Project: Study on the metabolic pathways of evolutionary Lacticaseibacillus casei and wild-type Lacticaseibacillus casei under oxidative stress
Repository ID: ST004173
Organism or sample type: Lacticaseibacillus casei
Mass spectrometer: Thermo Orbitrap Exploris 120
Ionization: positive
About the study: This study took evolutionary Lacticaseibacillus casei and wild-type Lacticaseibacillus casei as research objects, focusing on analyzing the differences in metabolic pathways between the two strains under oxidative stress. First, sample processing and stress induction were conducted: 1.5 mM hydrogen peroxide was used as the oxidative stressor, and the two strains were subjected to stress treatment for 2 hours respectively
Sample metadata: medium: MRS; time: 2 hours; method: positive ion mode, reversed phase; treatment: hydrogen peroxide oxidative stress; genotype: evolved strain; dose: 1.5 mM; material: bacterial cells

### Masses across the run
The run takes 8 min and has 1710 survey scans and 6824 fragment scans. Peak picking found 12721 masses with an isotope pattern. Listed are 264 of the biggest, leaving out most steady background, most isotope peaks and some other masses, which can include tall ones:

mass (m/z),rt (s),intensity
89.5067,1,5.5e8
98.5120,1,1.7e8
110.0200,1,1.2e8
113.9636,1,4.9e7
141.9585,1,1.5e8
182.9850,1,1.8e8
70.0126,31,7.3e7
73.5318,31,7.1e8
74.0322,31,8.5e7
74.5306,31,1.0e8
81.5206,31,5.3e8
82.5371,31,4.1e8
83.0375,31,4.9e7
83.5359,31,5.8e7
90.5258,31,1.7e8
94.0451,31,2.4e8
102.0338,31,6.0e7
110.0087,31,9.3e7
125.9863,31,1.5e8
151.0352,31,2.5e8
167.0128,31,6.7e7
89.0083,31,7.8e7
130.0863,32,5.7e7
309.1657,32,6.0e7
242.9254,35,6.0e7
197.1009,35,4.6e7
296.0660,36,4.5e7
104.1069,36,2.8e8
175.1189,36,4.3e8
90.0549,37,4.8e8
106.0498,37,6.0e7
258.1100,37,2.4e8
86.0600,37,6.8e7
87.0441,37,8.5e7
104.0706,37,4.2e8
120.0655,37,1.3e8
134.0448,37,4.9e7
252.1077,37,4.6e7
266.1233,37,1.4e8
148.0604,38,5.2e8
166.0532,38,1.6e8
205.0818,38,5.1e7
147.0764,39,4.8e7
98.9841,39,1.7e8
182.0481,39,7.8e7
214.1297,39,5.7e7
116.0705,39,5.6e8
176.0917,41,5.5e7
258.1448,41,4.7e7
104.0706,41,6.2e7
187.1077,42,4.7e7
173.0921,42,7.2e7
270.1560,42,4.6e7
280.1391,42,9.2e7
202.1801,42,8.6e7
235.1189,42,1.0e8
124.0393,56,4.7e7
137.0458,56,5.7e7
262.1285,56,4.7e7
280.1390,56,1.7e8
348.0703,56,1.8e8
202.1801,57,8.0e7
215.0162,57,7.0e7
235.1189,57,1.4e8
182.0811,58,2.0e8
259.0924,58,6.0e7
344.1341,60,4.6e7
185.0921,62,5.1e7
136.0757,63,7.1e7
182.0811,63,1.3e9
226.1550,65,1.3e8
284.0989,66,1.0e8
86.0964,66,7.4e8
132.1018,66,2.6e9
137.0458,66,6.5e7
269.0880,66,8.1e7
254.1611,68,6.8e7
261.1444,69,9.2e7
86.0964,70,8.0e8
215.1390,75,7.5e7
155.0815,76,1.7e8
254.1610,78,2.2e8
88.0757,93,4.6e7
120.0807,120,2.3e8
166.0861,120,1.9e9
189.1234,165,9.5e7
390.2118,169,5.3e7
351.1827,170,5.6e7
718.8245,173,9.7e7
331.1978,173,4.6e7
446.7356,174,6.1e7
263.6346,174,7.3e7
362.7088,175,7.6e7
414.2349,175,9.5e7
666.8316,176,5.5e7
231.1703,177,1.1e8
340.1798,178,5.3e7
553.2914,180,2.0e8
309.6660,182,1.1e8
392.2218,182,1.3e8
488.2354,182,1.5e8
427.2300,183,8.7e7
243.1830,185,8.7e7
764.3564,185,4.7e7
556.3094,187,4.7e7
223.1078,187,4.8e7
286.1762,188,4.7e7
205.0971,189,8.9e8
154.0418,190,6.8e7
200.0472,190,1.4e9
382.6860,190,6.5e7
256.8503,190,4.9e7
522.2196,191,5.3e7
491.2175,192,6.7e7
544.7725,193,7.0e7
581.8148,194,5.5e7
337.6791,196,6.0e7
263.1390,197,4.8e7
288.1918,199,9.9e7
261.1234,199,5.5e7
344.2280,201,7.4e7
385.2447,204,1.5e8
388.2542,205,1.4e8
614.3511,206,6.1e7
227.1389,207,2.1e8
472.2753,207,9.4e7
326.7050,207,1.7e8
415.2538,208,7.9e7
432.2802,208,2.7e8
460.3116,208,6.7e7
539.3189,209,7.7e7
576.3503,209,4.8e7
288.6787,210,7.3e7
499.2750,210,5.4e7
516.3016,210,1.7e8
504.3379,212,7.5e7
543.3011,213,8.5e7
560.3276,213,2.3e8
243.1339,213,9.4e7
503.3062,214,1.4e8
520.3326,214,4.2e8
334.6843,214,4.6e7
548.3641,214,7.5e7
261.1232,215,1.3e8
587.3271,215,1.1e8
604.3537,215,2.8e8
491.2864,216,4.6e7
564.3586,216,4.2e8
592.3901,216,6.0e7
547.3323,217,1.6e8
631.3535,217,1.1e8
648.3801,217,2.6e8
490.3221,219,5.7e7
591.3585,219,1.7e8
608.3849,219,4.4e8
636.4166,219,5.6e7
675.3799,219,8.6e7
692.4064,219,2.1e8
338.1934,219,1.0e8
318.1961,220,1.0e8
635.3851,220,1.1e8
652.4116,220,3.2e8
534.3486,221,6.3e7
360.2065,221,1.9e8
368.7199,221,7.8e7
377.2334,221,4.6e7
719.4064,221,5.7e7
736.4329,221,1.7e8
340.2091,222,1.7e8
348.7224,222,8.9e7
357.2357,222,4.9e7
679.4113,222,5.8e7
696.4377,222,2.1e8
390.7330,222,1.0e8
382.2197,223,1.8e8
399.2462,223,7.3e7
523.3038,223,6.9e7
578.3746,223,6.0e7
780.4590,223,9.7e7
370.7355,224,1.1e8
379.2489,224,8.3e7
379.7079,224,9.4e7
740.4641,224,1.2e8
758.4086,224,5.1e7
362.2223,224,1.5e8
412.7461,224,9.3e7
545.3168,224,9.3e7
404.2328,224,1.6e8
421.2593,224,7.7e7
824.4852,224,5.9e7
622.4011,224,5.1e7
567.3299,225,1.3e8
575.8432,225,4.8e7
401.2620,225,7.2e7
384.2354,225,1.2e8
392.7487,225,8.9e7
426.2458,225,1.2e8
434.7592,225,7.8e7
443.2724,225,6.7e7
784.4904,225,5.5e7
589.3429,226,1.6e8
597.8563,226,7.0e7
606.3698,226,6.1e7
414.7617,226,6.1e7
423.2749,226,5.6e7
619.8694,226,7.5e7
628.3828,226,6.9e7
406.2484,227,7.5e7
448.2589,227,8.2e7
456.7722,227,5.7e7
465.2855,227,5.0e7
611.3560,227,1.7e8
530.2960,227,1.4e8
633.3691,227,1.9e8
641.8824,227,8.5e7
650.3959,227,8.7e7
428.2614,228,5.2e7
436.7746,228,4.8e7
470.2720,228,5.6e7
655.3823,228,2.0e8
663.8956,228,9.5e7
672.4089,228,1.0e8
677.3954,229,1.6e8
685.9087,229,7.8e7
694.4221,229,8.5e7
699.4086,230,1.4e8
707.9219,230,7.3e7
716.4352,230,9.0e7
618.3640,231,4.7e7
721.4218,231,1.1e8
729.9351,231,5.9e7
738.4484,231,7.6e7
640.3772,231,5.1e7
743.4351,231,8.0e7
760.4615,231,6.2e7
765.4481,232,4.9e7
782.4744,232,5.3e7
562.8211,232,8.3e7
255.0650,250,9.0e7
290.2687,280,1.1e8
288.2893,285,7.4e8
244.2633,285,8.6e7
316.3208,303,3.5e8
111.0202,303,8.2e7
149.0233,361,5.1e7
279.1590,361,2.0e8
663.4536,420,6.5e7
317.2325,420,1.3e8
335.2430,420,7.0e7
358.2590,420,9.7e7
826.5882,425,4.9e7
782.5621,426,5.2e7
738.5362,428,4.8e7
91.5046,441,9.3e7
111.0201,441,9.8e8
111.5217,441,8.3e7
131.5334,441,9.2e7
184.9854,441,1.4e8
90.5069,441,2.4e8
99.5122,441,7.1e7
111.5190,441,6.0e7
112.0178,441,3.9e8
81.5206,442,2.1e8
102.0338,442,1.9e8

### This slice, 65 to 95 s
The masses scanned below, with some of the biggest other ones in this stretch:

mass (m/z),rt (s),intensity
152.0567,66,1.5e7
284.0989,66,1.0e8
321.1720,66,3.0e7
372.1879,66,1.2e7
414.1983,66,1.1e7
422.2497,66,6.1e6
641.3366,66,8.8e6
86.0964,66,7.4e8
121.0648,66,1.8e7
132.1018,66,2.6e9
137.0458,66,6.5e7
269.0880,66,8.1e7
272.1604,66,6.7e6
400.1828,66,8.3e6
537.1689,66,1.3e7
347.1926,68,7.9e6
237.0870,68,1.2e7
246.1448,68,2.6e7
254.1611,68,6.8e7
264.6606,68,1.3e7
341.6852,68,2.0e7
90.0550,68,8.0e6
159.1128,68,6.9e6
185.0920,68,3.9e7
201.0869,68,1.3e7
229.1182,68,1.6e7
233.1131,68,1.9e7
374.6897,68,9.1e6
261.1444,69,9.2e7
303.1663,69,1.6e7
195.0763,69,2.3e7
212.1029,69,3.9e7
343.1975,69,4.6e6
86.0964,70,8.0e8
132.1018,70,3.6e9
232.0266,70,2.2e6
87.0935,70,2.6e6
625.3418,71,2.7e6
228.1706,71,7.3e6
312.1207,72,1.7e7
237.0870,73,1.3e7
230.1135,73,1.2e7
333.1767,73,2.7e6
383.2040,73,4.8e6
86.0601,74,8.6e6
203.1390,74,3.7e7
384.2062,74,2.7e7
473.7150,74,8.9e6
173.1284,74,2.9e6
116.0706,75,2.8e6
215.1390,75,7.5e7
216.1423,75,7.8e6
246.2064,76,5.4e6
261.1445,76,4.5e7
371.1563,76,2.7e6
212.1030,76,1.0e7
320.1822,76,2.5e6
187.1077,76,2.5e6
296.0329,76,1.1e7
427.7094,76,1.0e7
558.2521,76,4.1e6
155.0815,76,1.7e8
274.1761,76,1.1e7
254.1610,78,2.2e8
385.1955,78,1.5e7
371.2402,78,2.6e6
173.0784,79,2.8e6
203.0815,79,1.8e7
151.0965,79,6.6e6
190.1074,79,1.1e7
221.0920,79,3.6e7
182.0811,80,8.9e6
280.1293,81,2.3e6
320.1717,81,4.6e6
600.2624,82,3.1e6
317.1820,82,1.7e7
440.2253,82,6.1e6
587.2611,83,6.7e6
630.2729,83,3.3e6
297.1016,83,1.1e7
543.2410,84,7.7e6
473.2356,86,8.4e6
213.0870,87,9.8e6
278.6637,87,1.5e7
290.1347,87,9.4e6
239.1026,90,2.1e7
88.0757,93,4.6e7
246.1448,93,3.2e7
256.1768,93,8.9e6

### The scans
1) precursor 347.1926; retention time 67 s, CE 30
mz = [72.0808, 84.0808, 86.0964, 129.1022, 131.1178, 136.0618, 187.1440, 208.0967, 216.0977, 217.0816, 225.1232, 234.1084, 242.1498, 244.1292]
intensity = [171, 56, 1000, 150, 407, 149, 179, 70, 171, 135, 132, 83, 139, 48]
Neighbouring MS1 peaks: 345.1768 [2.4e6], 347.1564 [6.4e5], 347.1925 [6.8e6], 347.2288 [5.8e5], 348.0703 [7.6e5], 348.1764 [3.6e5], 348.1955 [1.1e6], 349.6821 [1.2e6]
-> [M+H]+ of C14H26N4O6; a weak lead is Ile-Gln-Ser, CCC(C)C(N)C(=O)NC(CCC(N)=O)C(=O)NC(CO)C(=O)O or something close to it. (p = 0.51). Likely class: Polypeptides.
Assigned peaks:
  m/z 244.1292 C10H18N3O4+
  m/z 242.1498 C11H20N3O3+
  m/z 234.1084 C8H16N3O5+
  m/z 225.1232 C11H17N2O3+
  m/z 217.0816 C8H13N2O5+
  m/z 216.0977 C8H14N3O4+
  m/z 208.0967 C11H14NO3+
  m/z 187.1440 C9H19N2O2+
  m/z 131.1178 C6H15N2O+
  m/z 129.1022 C6H13N2O+
  m/z 86.0964 C5H12N+
  m/z 84.0808 C5H10N+
  m/z 72.0808 C4H10N+
Structure candidates for C14H26N4O6 [M+H]+, most likely first:
  Ile-Gln-Ser, CCC(C)C(N)C(=O)NC(CCC(N)=O)C(=O)NC(CO)C(=O)O (0.20)
  Leu-Gln-Ser, CC(C)CC(N)C(=O)NC(CCC(N)=O)C(=O)NC(CO)C(=O)O (0.12)
  something else (0.68)

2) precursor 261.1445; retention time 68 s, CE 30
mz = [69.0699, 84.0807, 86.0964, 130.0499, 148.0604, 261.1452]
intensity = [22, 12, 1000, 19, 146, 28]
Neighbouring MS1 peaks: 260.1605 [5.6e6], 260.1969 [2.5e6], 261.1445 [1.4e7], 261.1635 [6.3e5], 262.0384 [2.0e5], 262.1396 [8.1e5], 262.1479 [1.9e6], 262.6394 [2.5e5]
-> [M+H]+ of C11H20N2O5; a weak lead is 2-[[(2S)-2-aminohexanoyl]amino]pentanedioic acid, CCCCC(N)C(=O)NC(CCC(=O)O)C(=O)O or something close to it. (p = 0.53). Likely class: Carboxylic acids and derivatives.
Assigned peaks:
  m/z 261.1452 C11H21N2O5+ (precursor)
  m/z 148.0604 C5H10NO4+
  m/z 86.0964 C5H12N+

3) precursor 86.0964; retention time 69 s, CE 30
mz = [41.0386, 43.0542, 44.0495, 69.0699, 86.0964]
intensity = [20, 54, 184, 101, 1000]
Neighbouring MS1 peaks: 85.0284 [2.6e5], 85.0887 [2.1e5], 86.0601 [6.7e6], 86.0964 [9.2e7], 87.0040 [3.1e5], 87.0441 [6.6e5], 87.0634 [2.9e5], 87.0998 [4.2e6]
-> C5H12N+; most likely C5H11N as [M+H]+. No structure assigned. (p = 0.74).
Assigned peaks:
  m/z 86.0964 C5H12N+ (precursor)
  m/z 69.0699 C5H9+ (NH3 lost)
  m/z 44.0495 C2H6N+ (C3H6 lost)
  m/z 43.0542 C3H7+ (C2H5N lost)
  m/z 41.0386 C3H5+ (C2H7N lost)
Structure candidates for C5H11N [M+H]+, most likely first:
  pentan-2-imine, CCCC(C)=N (0.07)
  2-methylbutan-1-imine, CCC(C)C=N (0.03)
  something else (0.90)

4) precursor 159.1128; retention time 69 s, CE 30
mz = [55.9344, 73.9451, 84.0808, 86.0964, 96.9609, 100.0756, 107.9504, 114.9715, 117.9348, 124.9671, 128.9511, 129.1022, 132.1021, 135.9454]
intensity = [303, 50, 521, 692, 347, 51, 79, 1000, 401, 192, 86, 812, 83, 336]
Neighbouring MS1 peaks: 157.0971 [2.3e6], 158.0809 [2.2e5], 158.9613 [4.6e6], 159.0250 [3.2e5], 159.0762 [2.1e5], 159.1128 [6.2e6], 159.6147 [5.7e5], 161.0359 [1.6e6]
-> Best ion formula, uncertain: C7H15N2O2+. Some main peaks are unassigned, so the spectrum may be mixed.

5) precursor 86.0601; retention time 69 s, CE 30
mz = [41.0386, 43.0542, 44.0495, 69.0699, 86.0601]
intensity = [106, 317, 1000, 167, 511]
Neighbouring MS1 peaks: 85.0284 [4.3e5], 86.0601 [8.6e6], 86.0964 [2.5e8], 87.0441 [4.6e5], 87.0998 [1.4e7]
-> C4H8NO+; most likely C4H7NO as [M+H]+. No structure assigned. (p = 0.88) The spectrum may be mixed.
Assigned peaks:
  m/z 86.0601 C4H8NO+ (precursor)
  m/z 44.0495 C2H6N+ (C2H2O lost)
  m/z 43.0542 C3H7+ (HNCO lost)
  m/z 41.0386 C3H5+ (CH3NO lost)
Structure candidates for C4H7NO [M+H]+, most likely first:
  pyrrolidin-3-one, O=C1CCNC1 (0.10)
  2-methylazetidin-3-one, CC1NCC1=O (0.03)
  something else (0.87)

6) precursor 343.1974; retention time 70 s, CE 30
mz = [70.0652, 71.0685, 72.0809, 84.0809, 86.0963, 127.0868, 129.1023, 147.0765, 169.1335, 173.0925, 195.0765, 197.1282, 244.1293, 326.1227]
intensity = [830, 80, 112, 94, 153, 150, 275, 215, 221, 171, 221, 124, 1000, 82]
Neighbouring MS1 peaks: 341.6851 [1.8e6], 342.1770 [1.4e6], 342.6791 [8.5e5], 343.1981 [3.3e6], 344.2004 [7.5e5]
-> C15H27N4O5+; most likely C15H26N4O5 as [M+H]+. No structure assigned. (p = 0.71).
Assigned peaks:
  m/z 244.1293 C10H18N3O4+ (C5H9NO lost)
  m/z 197.1282 C10H17N2O2+
  m/z 195.0765 C9H11N2O3+
  m/z 173.0925 C7H13N2O3+
  m/z 169.1335 C9H17N2O+
  m/z 147.0765 C5H11N2O3+
  m/z 129.1023 C6H13N2O+
  m/z 127.0868 C6H11N2O+
  m/z 86.0963 C5H12N+
  m/z 84.0809 C5H10N+
  m/z 72.0809 C4H10N+
  m/z 70.0652 C4H8N+

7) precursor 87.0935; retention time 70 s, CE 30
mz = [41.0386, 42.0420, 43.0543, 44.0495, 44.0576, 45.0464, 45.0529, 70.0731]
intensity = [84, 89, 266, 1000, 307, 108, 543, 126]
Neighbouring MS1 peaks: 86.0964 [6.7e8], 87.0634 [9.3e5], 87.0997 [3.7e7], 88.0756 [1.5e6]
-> The ion at 44.0495 would be the monomer if this is a proton-bound dimer. Low-mass fragments fit 44.0495 C2H6N+, 43.0543 C3H7+, 41.0386 C3H5+. The spectrum may be mixed.

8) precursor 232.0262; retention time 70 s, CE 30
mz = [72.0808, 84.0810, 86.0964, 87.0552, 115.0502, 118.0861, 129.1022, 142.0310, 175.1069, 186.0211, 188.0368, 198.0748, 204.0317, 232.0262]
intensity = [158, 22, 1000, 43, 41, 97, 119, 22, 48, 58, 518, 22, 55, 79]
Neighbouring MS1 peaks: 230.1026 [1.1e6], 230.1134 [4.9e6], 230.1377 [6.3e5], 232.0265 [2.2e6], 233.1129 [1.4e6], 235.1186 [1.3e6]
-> Neutral losses: CO2 to 188.0368.

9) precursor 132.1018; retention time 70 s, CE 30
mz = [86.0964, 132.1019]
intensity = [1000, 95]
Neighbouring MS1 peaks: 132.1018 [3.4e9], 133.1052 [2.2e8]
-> C6H14NO2+; most likely C6H13NO2 as [M+H]+. No structure assigned. (p = 0.93). Likely class: Carboxylic acids and derivatives. A better scan would help confirm this.
Assigned peaks:
  m/z 132.1019 C6H14NO2+ (precursor)
  m/z 86.0964 C5H12N+ (CH2O2 lost)
Structure candidates for C6H13NO2 [M+H]+, most likely first:
  Leucine, CC(C)CC(N)C(=O)O (0.45)
  Isoleucine, CCC(C)C(N)C(=O)O (0.06)
  something else (0.49)

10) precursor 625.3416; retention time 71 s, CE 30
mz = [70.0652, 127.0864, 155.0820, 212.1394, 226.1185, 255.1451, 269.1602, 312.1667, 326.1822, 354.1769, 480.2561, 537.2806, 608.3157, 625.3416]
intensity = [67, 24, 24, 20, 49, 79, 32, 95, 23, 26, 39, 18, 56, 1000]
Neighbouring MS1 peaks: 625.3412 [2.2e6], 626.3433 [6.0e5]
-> Neutral losses: NH3 to 608.3157. Low-mass fragments fit 127.0864 C6H11N2O+, 70.0652 C4H8N+. Commonly read as 70.0652 (proline immonium), though other structures fit.

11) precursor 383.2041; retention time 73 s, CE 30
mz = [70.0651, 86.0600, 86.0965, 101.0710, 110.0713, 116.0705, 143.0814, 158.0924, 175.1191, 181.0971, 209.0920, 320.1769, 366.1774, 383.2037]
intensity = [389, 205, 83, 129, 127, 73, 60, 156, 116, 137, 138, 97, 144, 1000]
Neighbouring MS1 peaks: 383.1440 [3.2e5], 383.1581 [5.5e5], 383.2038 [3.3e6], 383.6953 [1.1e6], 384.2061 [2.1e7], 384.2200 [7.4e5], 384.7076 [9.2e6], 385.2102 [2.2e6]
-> Neutral losses: NH3 to 366.1774. Low-mass fragments fit 158.0924 C6H12N3O2+, 143.0814 C6H11N2O2+, 116.0705 C5H10NO2+, 110.0713 C5H8N3+, 101.0710 C4H9N2O+, 86.0965 C5H12N+, 86.0600 C4H8NO+, 70.0651 C4H8N+. Commonly read as 110.0713 (histidine immonium), 86.0965 (leucine or isoleucine immonium), 70.0651 (proline immonium), though other structures fit. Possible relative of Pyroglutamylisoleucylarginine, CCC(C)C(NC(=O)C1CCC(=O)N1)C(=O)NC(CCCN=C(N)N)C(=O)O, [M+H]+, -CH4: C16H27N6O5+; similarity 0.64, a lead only.

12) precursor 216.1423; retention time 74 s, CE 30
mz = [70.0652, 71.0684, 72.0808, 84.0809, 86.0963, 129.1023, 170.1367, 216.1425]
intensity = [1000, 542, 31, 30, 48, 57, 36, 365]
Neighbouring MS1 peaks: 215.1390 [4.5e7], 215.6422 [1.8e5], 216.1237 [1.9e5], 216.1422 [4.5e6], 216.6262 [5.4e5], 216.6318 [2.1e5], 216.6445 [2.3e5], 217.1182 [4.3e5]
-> Likely H-Pro-Val-OH, CC(C)C(NC(=O)C1CCCN1)C(=O)O or a close isomer (C10H18N2O3, [M+H]+). (p = 0.73) Likely class: Carboxylic acids and derivatives. The selected precursor is its M+1 isotope peak.

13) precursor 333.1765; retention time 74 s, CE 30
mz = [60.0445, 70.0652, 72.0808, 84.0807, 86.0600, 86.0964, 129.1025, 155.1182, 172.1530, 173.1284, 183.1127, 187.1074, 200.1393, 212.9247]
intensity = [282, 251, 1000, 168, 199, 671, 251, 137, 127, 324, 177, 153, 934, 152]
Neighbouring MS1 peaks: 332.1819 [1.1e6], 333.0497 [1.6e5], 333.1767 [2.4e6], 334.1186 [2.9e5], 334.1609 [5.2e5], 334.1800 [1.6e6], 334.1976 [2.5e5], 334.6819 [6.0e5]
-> Low-mass fragments fit 173.1284 C8H17N2O2+, 155.1182 C8H15N2O+, 129.1025 C6H13N2O+, 86.0964 C5H12N+, 86.0600 C4H8NO+, 84.0807 C5H10N+, 72.0808 C4H10N+, 70.0652 C4H8N+, 60.0445 C2H6NO+. Commonly read as 86.0964 (leucine or isoleucine immonium), 84.0807 (lysine or pipecolate immonium), 70.0652 (proline immonium), though other structures fit.

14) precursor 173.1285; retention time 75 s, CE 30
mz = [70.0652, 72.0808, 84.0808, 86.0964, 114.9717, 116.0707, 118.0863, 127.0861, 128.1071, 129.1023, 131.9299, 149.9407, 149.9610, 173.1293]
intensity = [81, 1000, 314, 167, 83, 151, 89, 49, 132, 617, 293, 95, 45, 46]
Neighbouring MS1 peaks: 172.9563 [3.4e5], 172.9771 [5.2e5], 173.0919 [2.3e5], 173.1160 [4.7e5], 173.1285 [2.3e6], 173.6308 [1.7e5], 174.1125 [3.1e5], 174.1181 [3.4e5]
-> C8H17N2O2+; most likely C8H16N2O2 as [M+H]+. No structure assigned. (p = 0.73).
Assigned peaks:
  m/z 173.1293 C8H17N2O2+ (precursor)
  m/z 129.1023 C6H13N2O+ (C2H4O lost)
  m/z 128.1071 C7H14NO+ (CH3NO lost)
  m/z 127.0861 C6H11N2O+ (C2H6O lost)
  m/z 118.0863 C5H12NO2+ (C3H5N lost)
  m/z 116.0707 C5H10NO2+ (C3H7N lost)
  m/z 86.0964 C5H12N+ (C3H5NO2 lost)
  m/z 84.0808 C5H10N+ (C3H7NO2 lost)
  m/z 72.0808 C4H10N+
  m/z 70.0652 C4H8N+

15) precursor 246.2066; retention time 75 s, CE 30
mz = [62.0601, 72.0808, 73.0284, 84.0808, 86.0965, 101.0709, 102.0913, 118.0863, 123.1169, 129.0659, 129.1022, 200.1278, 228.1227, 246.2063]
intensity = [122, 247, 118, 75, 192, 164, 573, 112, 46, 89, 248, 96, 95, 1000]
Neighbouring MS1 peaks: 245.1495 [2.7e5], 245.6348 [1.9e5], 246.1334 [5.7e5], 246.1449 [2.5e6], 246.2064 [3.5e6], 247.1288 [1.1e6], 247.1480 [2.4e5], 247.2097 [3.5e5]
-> Best ion formula, uncertain: C13H28NO3+. (p = 0.54).
Assigned peaks:
  m/z 246.2063 C13H28NO3+ (precursor)
  m/z 123.1169 C9H15+
  m/z 118.0863 C5H12NO2+
  m/z 102.0913 C5H12NO+
  m/z 86.0965 C5H12N+
  m/z 84.0808 C5H10N+
  m/z 73.0284 C3H5O2+
  m/z 72.0808 C4H10N+
  m/z 62.0601 C2H8NO+

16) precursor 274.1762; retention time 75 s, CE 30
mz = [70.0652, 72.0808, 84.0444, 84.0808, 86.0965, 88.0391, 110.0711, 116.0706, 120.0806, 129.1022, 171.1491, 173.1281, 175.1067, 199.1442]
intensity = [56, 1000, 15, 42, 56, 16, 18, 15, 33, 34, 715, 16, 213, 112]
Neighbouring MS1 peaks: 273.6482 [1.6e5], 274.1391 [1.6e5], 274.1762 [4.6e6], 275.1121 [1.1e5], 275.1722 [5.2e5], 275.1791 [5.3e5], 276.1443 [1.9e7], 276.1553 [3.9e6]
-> [M+H]+ of C12H23N3O4; a weak lead is Val-Val-Gly, CC(C)C(N)C(=O)NC(C(=O)NCC(=O)O)C(C)C or something close to it. (p = 0.59).
Assigned peaks:
  m/z 199.1442 C10H19N2O2+ (C2H5NO2 lost)
  m/z 175.1067 C7H15N2O3+ (C5H9NO lost)
  m/z 171.1491 C9H19N2O+
  m/z 86.0965 C5H12N+
  m/z 84.0808 C5H10N+
  m/z 72.0808 C4H10N+
  m/z 70.0652 C4H8N+

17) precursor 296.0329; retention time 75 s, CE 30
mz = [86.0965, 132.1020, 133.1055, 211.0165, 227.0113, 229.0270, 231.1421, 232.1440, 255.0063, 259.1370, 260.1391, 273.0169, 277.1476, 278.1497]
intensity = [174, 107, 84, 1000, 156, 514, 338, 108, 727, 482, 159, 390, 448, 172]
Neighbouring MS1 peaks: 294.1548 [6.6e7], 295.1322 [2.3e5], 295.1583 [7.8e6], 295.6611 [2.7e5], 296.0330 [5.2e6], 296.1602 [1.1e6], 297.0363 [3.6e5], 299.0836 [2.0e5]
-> Low-mass fragments fit 86.0965 C5H12N+. Commonly read as 86.0965 (leucine or isoleucine immonium), though other structures fit.

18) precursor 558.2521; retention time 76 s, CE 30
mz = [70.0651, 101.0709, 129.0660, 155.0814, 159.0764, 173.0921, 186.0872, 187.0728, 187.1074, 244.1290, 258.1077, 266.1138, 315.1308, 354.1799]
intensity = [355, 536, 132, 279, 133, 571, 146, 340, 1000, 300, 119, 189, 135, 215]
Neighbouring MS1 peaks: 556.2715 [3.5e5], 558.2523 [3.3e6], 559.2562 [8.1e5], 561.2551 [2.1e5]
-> C22H36N7O10+; most likely C22H35N7O10 as [M+H]+. No structure assigned. (p = 0.84). Likely class: Polypeptides.
Assigned peaks:
  m/z 315.1308 C14H21NO7+•
  m/z 258.1077 C10H16N3O5+
  m/z 244.1290 C10H18N3O4+
  m/z 187.1074 C8H15N2O3+
  m/z 187.0728 C8H7N6+
  m/z 186.0872 C7H12N3O3+
  m/z 173.0921 C7H13N2O3+
  m/z 159.0764 C6H11N2O3+
  m/z 155.0814 C7H11N2O2+
  m/z 129.0660 C5H9N2O2+
  m/z 101.0709 C4H9N2O+
  m/z 70.0651 C4H8N+

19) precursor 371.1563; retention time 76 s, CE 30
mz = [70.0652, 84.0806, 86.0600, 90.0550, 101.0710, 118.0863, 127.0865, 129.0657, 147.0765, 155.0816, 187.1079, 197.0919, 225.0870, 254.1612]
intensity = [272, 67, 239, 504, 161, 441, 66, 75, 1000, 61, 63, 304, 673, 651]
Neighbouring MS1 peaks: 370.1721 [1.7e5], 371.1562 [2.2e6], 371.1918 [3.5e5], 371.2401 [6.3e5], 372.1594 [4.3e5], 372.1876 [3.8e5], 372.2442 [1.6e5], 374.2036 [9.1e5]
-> C15H23N4O7+; most likely C15H22N4O7 as [M+H]+. No structure assigned. (p = 0.72).
Assigned peaks:
  m/z 225.0870 C10H13N2O4+
  m/z 197.0919 C9H13N2O3+
  m/z 187.1079 C8H15N2O3+
  m/z 155.0816 C7H11N2O2+
  m/z 147.0765 C5H11N2O3+
  m/z 129.0657 C5H9N2O2+
  m/z 127.0865 C6H11N2O+
  m/z 118.0863 C5H12NO2+
  m/z 101.0710 C4H9N2O+
  m/z 90.0550 C3H8NO2+
  m/z 86.0600 C4H8NO+
  m/z 84.0806 C5H10N+
  m/z 70.0652 C4H8N+

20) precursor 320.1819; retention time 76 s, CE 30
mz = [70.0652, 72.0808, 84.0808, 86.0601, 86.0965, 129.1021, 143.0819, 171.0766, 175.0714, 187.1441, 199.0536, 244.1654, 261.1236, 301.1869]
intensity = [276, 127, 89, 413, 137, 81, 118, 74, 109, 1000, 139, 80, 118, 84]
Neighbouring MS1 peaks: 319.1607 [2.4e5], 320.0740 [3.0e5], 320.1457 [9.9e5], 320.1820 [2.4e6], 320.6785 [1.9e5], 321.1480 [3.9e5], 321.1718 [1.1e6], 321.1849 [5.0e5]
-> Best ion formula, uncertain: C13H26N3O6+. This spectrum alone may not be enough to confirm it. (p = 0.55).
Assigned peaks:
  m/z 244.1654 C11H22N3O3+ (C2H4O3 lost)
  m/z 187.1441 C9H19N2O2+
  m/z 175.0714 C6H11N2O4+
  m/z 171.0766 C7H11N2O3+
  m/z 143.0819 C6H11N2O2+
  m/z 129.1021 C6H13N2O+
  m/z 86.0965 C5H12N+
  m/z 86.0601 C4H8NO+
  m/z 84.0808 C5H10N+
  m/z 72.0808 C4H10N+
  m/z 70.0652 C4H8N+
Structure candidates for C13H25N3O6 [M+H]+, most likely first:
  Thr-Thr-Val, CC(C)C(NC(=O)C(NC(=O)C(N)C(C)O)C(C)O)C(=O)O (0.30)
  something else (0.70)

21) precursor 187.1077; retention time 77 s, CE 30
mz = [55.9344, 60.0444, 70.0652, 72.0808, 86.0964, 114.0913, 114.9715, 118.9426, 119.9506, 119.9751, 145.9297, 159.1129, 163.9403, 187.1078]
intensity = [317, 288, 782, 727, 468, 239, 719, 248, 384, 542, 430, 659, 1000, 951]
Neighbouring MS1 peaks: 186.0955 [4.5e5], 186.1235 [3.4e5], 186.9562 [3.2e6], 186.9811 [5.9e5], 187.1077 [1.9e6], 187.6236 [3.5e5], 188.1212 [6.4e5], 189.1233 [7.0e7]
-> Appears at about the same time as scan 18, whose fragments include this mass, so it may be a piece formed before the scan. From this scan alone: Ion formula C8H15N2O3+; adduct and structure open. Possibly formed in the source. The spectrum may be mixed.

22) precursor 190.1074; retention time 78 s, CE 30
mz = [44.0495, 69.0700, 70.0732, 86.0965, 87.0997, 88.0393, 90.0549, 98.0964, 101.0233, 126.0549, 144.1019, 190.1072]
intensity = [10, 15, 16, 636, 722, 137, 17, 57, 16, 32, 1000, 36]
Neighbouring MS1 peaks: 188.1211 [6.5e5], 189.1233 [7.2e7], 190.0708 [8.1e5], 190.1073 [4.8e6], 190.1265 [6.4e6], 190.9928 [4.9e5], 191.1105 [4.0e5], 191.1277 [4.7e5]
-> Best ion formula, uncertain: C8H16NO4+. This spectrum alone may not be enough to confirm it. (p = 0.84) The spectrum may be mixed.
Assigned peaks:
  m/z 190.1072 C8H16NO4+ (precursor)
  m/z 144.1019 C7H14NO2+ (CH2O2 lost)
  m/z 98.0964 C6H12N+ (C2H4O4 lost)
  m/z 88.0393 C3H6NO2+
  m/z 86.0965 C5H12N+

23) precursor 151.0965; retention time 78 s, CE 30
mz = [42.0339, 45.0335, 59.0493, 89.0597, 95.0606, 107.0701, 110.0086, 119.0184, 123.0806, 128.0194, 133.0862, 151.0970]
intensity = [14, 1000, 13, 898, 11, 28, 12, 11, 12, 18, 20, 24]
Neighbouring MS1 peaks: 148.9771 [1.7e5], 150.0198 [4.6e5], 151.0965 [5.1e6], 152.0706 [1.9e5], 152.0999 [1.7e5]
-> [M+H]+ of C6H14O4, probably Triethylene glycol, OCCOCCOCCO. (p = 0.75). Likely class: Organooxygen compounds.
Assigned peaks:
  m/z 151.0970 C6H15O4+ (precursor)
  m/z 89.0597 C4H9O2+ (piece *CCOCCO)
  m/z 45.0335 C2H5O+
Structure candidates for C6H14O4 [M+H]+, most likely first:
  Triethylene glycol, OCCOCCOCCO (0.75)
  something else (0.25)

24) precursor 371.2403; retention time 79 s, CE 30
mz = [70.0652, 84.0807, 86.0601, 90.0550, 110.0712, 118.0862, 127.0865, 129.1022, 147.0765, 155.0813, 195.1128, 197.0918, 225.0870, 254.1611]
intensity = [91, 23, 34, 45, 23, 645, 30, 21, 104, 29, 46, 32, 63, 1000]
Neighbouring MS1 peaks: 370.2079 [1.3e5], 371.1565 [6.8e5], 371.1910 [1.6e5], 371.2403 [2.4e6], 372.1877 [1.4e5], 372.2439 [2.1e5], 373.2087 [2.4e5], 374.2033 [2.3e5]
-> Ranked ion formulas (unconfirmed): C16H31N6O4+, score 0.54. Top candidate: [M+H]+ of C16H30N6O4. If C16H31N6O4+: assigned ions: 254.1611 C11H20N5O2+, 225.0870 C10H13N2O4+, 195.1128 C10H15N2O2+, 147.0765 C5H11N2O3+, 118.0862 C5H12NO2+, 90.0550 C3H8NO2+, 70.0652 C4H8N+.

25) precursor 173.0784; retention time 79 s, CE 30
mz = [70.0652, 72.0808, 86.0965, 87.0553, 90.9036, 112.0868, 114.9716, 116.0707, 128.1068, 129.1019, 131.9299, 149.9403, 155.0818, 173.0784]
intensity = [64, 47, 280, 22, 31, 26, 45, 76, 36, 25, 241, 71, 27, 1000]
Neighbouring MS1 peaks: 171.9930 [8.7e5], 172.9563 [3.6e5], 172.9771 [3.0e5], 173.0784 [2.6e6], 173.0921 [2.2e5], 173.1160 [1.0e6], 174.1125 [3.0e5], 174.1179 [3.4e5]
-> Comes out with scan 23, and the two masses fit one molecule, C6H14O4, as [M+H]+ there and [M+Na]+ here. From this scan alone: Low-mass fragments fit 116.0707 C5H10NO2+, 112.0868 C5H10N3+, 70.0652 C4H8N+. Commonly read as 70.0652 (proline immonium), though other structures fit.

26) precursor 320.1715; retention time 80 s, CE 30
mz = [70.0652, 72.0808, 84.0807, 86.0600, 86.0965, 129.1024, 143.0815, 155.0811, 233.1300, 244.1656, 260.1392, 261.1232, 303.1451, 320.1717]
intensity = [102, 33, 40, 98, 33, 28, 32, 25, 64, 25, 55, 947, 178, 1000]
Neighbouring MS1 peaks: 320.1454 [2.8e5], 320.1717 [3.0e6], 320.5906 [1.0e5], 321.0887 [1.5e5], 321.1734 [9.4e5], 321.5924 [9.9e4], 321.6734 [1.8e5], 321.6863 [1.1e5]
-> Likely N=C(N)NCCCC1NC(=O)C(Cc2ccc(O)cc2)NC1=O or a close isomer (C15H21N5O3, [M+H]+). (p = 0.73).
Assigned peaks:
  m/z 320.1717 C15H22N5O3+ (precursor)
  m/z 303.1451 C15H19N4O3+ (NH3 lost)
  m/z 261.1232 C14H17N2O3+ (CH5N3 lost)
  m/z 260.1392 C14H18N3O2+ (CH4N2O lost)
  m/z 86.0600 C4H8NO+
  m/z 84.0807 C5H10N+
  m/z 70.0652 C4H8N+

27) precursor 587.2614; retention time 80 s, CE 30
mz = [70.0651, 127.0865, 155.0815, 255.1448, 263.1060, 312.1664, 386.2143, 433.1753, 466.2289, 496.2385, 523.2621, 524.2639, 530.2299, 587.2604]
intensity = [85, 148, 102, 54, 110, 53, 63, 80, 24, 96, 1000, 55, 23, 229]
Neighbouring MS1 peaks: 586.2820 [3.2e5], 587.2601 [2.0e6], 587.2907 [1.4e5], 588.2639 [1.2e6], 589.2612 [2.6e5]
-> Low-mass fragments fit 155.0815 C7H11N2O2+, 127.0865 C6H11N2O+, 70.0651 C4H8N+.

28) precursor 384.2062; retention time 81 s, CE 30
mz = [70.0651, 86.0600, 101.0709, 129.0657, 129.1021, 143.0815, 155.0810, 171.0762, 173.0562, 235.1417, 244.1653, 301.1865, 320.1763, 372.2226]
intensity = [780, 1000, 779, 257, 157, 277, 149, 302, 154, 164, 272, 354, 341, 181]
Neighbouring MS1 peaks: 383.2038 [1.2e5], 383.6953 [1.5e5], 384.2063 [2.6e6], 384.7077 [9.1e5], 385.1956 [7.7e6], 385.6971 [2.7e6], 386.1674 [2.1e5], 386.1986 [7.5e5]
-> Low-mass fragments fit 171.0762 C7H11N2O3+, 155.0810 C7H11N2O2+, 143.0815 C6H11N2O2+, 129.1021 C6H13N2O+, 129.0657 C5H9N2O2+, 101.0709 C4H9N2O+, 86.0600 C4H8NO+, 70.0651 C4H8N+. Commonly read as 70.0651 (proline immonium), though other structures fit. Ranked ion formulas (unconfirmed): C17H30N5O3S+, score 0.08.

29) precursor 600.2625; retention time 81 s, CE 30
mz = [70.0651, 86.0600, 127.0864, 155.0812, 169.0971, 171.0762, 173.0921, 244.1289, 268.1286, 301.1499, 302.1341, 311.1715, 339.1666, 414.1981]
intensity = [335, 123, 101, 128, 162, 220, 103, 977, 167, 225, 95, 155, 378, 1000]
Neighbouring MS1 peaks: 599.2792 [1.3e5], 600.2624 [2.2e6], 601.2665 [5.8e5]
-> C24H38N7O11+; most likely C24H37N7O11 as [M+H]+. No structure assigned. (p = 0.89).
Assigned peaks:
  m/z 414.1981 C17H28N5O7+
  m/z 339.1666 C15H23N4O5+
  m/z 311.1715 C14H23N4O4+
  m/z 302.1341 C12H20N3O6+
  m/z 268.1286 C12H18N3O4+
  m/z 244.1289 C10H18N3O4+
  m/z 173.0921 C7H13N2O3+
  m/z 171.0762 C7H11N2O3+
  m/z 169.0971 C8H13N2O2+
  m/z 155.0812 C7H11N2O2+
  m/z 127.0864 C6H11N2O+
  m/z 86.0600 C4H8NO+
  m/z 70.0651 C4H8N+

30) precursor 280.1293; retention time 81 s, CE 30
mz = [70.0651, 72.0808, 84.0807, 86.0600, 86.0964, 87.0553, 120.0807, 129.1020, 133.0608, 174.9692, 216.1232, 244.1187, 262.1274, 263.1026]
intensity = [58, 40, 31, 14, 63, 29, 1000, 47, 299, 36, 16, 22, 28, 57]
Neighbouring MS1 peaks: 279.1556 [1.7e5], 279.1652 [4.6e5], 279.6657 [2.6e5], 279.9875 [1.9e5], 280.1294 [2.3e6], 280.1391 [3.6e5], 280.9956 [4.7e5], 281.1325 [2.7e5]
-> [M+H]+ of C13H17N3O4; a weak lead is Phe-Asn, NC(=O)CC(NC(=O)C(N)Cc1ccccc1)C(=O)O or something close to it. (p = 0.58). Likely class: Carboxylic acids and derivatives.
Assigned peaks:
  m/z 263.1026 C13H15N2O4+ (NH3 lost)
  m/z 133.0608 C4H9N2O3+
  m/z 129.1020 C6H13N2O+
  m/z 120.0807 C8H10N+
  m/z 86.0964 C5H12N+
  m/z 72.0808 C4H10N+
  m/z 70.0651 C4H8N+

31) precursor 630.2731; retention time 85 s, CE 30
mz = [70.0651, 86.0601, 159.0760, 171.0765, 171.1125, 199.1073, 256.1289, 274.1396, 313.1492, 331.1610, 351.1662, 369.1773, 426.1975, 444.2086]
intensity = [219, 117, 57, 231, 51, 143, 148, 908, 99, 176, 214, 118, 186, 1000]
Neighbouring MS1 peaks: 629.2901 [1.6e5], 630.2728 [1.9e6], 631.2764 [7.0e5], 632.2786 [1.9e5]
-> C25H40N7O12+; most likely C25H39N7O12 as [M+H]+. No structure assigned. (p = 0.92). Likely class: Polypeptides.
Assigned peaks:
  m/z 369.1773 C16H25N4O6+
  m/z 351.1662 C16H23N4O5+
  m/z 331.1610 C13H23N4O6+
  m/z 313.1492 C12H25O9+
  m/z 274.1396 C11H20N3O5+
  m/z 256.1289 C11H18N3O4+
  m/z 199.1073 C9H15N2O3+
  m/z 171.1125 C8H15N2O2+
  m/z 171.0765 C7H11N2O3+
  m/z 159.0760 C6H11N2O3+
  m/z 86.0601 C4H8NO+
  m/z 70.0651 C4H8N+
Structure candidates for C25H39N7O12 [M+H]+, most likely first:
  CC(O)C(NC(=O)C1CCCN1C(=O)CNC(=O)C1CC(O)CN1C(=O)C(CCC(=O)O)NC(=O)CN)C(=O)NCC(=O)O (in silico) (0.15)
  something else (0.85)

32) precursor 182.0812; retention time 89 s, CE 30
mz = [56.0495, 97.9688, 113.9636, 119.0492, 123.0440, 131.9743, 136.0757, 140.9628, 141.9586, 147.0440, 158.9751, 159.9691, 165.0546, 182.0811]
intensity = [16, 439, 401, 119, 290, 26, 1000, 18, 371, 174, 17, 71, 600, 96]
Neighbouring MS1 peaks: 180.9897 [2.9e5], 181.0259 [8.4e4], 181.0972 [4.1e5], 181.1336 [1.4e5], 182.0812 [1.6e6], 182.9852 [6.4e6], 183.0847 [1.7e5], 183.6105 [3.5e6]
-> Ion formula C9H12NO3+; adduct and structure open. (p = 1.00). Likely class: Carboxylic acids and derivatives. Possibly formed in the source.
Assigned peaks:
  m/z 182.0811 C9H12NO3+ (precursor)
  m/z 165.0546 C9H9O3+ (NH3 lost)
  m/z 147.0440 C9H7O2+ (H2O + NH3 lost)
  m/z 136.0757 C8H10NO+ (CH2O2 lost)
  m/z 123.0440 C7H7O2+ (C2H5NO lost)
  m/z 119.0492 C8H7O+ (CH5NO2 lost)

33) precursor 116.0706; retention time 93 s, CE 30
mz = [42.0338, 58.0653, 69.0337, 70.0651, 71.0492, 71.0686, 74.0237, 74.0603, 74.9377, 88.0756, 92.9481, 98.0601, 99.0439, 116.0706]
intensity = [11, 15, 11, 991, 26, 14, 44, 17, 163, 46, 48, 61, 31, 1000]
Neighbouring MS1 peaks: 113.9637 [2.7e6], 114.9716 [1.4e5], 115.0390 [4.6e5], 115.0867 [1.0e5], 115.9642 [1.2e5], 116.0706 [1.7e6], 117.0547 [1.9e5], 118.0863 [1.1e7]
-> Ion formula C5H10NO2+; adduct and structure open. (p = 1.00). Likely class: Carboxylic acids and derivatives. Possibly formed in the source.
Assigned peaks:
  m/z 116.0706 C5H10NO2+ (precursor)
  m/z 98.0601 C5H8NO+ (H2O lost)
  m/z 88.0756 C4H10NO+ (CO lost)
  m/z 74.0237 C2H4NO2+ (C3H6 lost)
  m/z 70.0651 C4H8N+ (CH2O2 lost)

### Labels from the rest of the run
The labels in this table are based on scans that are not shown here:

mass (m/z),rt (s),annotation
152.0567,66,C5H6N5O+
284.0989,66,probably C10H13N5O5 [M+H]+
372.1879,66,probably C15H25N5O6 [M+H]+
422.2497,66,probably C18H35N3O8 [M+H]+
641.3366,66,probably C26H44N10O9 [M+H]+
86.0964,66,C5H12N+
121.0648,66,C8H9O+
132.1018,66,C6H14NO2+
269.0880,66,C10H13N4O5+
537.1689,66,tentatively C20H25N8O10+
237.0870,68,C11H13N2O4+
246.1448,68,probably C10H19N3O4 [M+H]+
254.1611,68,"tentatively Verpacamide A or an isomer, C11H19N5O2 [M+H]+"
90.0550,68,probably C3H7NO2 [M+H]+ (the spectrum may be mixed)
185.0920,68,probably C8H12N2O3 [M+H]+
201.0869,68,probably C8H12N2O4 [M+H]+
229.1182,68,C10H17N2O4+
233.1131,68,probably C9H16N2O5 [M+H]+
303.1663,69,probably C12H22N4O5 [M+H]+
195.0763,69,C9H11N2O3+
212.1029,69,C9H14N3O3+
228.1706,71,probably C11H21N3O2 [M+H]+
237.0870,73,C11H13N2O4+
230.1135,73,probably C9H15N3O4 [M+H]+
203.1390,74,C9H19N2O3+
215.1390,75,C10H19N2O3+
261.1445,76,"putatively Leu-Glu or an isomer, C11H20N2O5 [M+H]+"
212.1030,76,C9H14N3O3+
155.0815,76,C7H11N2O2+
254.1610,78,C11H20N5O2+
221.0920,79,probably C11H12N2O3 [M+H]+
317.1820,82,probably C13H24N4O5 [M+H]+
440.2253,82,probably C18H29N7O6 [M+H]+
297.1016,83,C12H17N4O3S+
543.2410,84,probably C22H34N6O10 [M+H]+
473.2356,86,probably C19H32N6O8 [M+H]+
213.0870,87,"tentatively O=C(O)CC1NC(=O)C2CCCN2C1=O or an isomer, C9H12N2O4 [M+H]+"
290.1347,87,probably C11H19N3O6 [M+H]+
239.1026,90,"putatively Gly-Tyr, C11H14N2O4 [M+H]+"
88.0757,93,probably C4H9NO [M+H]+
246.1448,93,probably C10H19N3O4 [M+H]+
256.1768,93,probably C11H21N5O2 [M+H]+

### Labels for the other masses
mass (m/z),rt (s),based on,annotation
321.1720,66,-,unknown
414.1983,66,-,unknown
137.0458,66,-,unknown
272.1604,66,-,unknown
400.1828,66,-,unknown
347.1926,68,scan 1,"tentatively Ile-Gln-Ser or an isomer, C14H26N4O6 [M+H]+"
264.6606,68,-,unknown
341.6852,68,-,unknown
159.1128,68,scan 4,tentatively C7H15N2O2+ (the spectrum may be mixed)
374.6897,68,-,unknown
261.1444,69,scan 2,"tentatively 2-[[(2S)-2-aminohexanoyl]amino]pentanedioic acid or an isomer, C11H20N2O5 [M+H]+"
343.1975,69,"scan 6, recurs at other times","probably C15H26N4O5 [M+H]+ (perhaps background, or a peak's tail)"
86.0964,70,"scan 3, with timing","C5H12N+, probably an in-source fragment of the molecule that gives 132.1018 (C6H13NO2)"
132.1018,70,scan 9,probably C6H13NO2 [M+H]+
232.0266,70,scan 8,unknown
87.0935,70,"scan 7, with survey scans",probably an isotope peak of 86.0964
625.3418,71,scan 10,unknown
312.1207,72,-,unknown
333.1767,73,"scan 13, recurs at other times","unknown (perhaps background, or a peak's tail)"
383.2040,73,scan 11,unknown
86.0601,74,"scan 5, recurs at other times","probably C4H7NO [M+H]+ (the spectrum may be mixed) (perhaps background, or a peak's tail)"
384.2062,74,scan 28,unknown
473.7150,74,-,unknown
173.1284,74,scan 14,probably C8H16N2O2 [M+H]+
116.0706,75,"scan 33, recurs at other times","C5H10NO2+ (perhaps background, or a peak's tail)"
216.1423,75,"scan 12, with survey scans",probably an isotope peak of 215.1390
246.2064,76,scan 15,tentatively C13H28NO3+
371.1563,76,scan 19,probably C15H22N4O7 [M+H]+
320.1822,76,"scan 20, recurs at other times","tentatively C13H26N3O6+ (perhaps background, or a peak's tail)"
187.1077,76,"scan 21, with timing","C8H15N2O3+, probably an in-source fragment of the molecule that gives 558.2521 (C22H35N7O10)"
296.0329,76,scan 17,unknown
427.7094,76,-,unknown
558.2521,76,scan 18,probably C22H35N7O10 [M+H]+
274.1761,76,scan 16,"tentatively Val-Val-Gly or an isomer, C12H23N3O4 [M+H]+"
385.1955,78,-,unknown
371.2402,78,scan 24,unknown
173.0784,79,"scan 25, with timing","probably [M+Na]+ of the molecule that gives 151.0965 (likely Triethylene glycol), usually a lab contaminant"
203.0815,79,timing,probably [M+H-H2O]+ of the molecule that gives 221.0920 (C11H12N2O3)
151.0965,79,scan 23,"likely Triethylene glycol, C6H14O4 [M+H]+, usually a lab contaminant"
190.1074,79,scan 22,tentatively C8H16NO4+ (the spectrum may be mixed)
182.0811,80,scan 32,C9H12NO3+
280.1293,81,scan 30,"tentatively Phe-Asn or an isomer, C13H17N3O4 [M+H]+"
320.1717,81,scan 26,"likely N=C(N)NCCCC1NC(=O)C(Cc2ccc(O)cc2)NC1=O or an isomer, C15H21N5O3 [M+H]+"
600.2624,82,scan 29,probably C24H37N7O11 [M+H]+
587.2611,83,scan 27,unknown
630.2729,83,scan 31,probably C25H39N7O12 [M+H]+
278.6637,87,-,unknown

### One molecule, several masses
- At 70 s, 2 masses probably come from one molecule, C6H13NO2: 132.1018 [M+H]+ and 86.0964 fragment.
- At 76 s, 2 masses probably come from one molecule, C22H35N7O10: 558.2521 [M+H]+ and 187.1077 fragment.
- At 79 s, 2 masses probably come from one molecule, likely Triethylene glycol (C6H14O4), usually a lab contaminant: 151.0965 [M+H]+ and 173.0784 [M+Na]+.
- At 79 s, 2 masses probably come from one molecule, C11H12N2O3: 221.0920 [M+H]+ and 203.0815 [M+H-H2O]+.